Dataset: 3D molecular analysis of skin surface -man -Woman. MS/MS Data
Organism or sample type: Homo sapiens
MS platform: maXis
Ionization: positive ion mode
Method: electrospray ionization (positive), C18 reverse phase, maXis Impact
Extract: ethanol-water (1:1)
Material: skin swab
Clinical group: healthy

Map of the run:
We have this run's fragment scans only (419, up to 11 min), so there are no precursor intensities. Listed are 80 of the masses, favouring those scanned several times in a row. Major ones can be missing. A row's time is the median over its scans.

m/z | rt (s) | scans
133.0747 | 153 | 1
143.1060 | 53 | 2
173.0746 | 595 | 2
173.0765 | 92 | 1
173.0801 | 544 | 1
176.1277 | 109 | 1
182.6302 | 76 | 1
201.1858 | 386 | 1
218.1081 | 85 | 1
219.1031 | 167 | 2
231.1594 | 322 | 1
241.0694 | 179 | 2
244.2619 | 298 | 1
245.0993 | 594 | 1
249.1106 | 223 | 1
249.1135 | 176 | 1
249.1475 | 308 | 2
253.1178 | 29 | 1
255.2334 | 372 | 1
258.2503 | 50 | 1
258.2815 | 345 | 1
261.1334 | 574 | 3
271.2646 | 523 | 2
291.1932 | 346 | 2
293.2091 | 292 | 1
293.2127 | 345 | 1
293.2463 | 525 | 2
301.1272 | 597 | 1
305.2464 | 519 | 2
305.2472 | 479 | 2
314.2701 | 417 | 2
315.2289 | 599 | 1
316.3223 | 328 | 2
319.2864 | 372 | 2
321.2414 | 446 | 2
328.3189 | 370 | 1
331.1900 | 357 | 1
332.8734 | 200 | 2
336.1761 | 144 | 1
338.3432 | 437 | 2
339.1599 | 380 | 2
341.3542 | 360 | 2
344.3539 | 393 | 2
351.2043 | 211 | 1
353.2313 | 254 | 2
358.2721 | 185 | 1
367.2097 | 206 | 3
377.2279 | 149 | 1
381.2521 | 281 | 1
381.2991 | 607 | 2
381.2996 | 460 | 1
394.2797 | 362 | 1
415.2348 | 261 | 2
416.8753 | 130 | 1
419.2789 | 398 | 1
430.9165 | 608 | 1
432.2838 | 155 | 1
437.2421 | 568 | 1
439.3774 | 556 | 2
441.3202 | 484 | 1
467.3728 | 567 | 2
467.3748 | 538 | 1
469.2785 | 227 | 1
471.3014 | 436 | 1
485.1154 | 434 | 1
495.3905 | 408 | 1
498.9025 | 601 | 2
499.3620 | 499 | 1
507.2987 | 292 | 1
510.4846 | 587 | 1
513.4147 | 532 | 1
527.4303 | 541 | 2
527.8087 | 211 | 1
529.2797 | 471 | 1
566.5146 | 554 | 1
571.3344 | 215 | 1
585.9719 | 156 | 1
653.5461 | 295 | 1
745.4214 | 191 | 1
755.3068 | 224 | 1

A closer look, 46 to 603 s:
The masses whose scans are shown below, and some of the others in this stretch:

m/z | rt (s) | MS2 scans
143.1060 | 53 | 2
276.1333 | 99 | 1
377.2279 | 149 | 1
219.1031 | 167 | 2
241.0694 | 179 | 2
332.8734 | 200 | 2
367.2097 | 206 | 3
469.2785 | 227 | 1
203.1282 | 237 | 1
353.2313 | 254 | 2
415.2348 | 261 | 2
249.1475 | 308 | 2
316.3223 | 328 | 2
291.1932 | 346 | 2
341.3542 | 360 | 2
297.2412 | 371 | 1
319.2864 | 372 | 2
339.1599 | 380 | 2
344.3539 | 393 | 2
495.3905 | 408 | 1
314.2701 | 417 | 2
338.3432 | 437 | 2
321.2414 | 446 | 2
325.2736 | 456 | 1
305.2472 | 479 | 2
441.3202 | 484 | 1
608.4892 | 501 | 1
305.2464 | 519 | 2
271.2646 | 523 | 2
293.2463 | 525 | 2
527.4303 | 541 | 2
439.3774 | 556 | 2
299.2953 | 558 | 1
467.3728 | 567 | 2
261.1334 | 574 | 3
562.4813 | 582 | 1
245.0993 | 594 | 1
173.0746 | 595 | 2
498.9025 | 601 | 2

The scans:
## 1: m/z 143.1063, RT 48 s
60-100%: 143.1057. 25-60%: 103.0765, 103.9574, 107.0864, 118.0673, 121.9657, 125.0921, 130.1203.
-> Best ion formula, uncertain: C8H15O2+.

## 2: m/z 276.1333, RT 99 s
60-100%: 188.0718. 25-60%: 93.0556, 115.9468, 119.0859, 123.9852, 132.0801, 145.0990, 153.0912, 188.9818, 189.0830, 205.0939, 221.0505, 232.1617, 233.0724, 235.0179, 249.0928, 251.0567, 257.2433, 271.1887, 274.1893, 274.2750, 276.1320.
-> [M+H]+ of C14H17N3O3; probably Alanyl-tryptophan, CC(N)C(=O)NC(Cc1c[nH]c2ccccc12)C(=O)O or a near isomer. Some main peaks are unassigned, so the spectrum may be mixed.

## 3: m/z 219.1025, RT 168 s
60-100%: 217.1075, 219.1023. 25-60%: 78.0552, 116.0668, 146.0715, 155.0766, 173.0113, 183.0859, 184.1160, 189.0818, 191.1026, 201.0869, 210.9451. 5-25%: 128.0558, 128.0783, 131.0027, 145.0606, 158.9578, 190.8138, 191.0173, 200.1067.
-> Best ion formula, uncertain: C13H15O3+. This scan alone may not settle the call. Some main peaks are unassigned, so the spectrum may be mixed.

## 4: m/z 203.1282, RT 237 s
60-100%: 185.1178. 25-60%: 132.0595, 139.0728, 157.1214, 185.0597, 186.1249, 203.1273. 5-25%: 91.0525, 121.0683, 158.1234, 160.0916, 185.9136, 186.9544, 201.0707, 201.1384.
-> Best ion formula, uncertain: C10H19O4+.

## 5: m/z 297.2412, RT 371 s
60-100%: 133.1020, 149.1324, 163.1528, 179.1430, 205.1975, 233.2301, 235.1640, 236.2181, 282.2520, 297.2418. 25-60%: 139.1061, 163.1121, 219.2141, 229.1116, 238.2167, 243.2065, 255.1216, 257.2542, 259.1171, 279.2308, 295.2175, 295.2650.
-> Best ion formula, uncertain: C18H33O3+. Some main peaks are unassigned, so the spectrum may be mixed.

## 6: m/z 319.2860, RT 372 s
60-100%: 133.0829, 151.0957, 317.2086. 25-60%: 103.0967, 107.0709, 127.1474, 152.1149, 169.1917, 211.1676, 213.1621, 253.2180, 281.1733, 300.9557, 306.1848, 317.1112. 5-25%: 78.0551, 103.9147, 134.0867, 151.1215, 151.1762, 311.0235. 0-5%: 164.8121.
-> Best ion formula, uncertain: C18H39O4+. This scan alone may not settle the call. Some main peaks are unassigned, so the spectrum may be mixed.

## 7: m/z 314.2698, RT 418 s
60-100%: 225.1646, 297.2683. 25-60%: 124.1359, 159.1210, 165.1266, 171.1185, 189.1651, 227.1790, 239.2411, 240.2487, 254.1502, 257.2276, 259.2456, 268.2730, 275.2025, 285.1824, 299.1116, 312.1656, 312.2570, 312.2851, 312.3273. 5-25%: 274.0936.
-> Best ion formula, uncertain: C18H36NO3+. Some main peaks are unassigned, so the spectrum may be mixed.

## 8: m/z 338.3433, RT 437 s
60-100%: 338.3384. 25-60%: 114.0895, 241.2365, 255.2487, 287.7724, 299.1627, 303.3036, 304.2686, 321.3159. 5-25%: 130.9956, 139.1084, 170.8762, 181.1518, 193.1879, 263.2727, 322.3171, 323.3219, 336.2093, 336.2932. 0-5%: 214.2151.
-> Best ion formula, uncertain: C22H44NO+. This scan alone may not settle the call. Some main peaks are unassigned, so the spectrum may be mixed.

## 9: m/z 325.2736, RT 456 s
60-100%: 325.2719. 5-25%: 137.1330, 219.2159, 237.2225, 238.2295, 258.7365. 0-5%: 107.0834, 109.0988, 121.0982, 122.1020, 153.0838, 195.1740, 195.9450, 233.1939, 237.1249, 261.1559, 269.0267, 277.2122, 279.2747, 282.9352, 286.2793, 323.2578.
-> Best ion formula, uncertain: C20H37O3+.

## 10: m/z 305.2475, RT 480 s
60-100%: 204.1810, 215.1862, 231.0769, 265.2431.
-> Best ion formula, uncertain: C18H34NaO2+. Another ion of the same compound would help confirm this.

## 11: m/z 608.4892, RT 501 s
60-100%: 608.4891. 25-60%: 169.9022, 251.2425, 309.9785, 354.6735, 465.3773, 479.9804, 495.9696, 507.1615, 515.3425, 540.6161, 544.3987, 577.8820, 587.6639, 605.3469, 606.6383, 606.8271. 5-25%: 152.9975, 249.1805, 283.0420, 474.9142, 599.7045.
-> Best ion formula, uncertain: C34H67NNaO6+. Another ion of the same compound would help confirm this. Some main peaks are unassigned, so the spectrum may be mixed.

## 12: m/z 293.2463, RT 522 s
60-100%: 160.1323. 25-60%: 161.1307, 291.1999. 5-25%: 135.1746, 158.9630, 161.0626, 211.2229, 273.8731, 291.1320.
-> Best ion formula, uncertain: C14H33N2O4+. This scan alone may not settle the call.

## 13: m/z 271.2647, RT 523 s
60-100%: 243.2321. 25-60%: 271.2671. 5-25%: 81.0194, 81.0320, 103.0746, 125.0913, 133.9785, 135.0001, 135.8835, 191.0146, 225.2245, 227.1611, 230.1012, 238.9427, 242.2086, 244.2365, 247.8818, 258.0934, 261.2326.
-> Best ion formula, uncertain: C17H35O2+. This scan alone may not settle the call.

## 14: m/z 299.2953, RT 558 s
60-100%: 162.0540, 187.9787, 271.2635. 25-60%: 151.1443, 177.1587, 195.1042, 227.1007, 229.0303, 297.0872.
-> Best ion formula, uncertain: C19H39O2+. Some main peaks are unassigned, so the spectrum may be mixed.

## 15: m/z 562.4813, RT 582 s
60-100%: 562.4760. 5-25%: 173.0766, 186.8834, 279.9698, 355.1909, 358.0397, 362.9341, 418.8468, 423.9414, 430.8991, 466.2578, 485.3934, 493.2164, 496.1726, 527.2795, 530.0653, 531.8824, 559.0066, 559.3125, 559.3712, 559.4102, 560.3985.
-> Best ion formula, uncertain: C33H65NNaO4+. Another ion of the same compound would help confirm this.

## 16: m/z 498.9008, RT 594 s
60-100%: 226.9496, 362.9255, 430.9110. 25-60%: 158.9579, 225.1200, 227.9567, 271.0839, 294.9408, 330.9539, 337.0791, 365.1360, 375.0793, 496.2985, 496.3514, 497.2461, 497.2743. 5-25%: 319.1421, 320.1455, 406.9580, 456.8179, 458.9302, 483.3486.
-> Likely salt cluster ion. This scan alone may not settle the call. Confidence 0.64.

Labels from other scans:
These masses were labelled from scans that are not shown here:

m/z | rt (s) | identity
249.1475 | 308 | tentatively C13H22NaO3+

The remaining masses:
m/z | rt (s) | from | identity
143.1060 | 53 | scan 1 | tentatively C8H15O2+
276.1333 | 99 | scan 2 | likely Alanyl-tryptophan or an isomer, C14H17N3O3 [M+H]+ (the spectrum may be mixed)
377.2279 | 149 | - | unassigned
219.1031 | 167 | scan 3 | tentatively C13H15O3+ (the spectrum may be mixed)
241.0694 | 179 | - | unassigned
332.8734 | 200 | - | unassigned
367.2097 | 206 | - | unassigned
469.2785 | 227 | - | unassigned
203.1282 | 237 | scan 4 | tentatively C10H19O4+
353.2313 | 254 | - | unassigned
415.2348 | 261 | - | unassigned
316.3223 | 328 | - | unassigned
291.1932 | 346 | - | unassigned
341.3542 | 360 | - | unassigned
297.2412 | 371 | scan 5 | tentatively C18H33O3+ (the spectrum may be mixed)
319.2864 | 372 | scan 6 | tentatively C18H39O4+ (the spectrum may be mixed)
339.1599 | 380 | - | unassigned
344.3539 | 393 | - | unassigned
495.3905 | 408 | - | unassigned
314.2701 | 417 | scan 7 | tentatively C18H36NO3+ (the spectrum may be mixed)
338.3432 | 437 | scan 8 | tentatively C22H44NO+ (the spectrum may be mixed)
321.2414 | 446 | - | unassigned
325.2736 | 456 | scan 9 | tentatively C20H37O3+
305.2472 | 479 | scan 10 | tentatively C18H34NaO2+
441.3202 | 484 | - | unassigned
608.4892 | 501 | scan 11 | tentatively C34H67NNaO6+ (the spectrum may be mixed)
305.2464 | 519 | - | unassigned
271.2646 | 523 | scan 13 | tentatively C17H35O2+
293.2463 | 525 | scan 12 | tentatively C14H33N2O4+
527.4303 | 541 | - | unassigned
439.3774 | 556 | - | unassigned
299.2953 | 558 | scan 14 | tentatively C19H39O2+ (the spectrum may be mixed)
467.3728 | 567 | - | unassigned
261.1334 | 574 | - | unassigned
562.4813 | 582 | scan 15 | tentatively C33H65NNaO4+
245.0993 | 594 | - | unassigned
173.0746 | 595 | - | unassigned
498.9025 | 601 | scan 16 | probably a salt cluster ion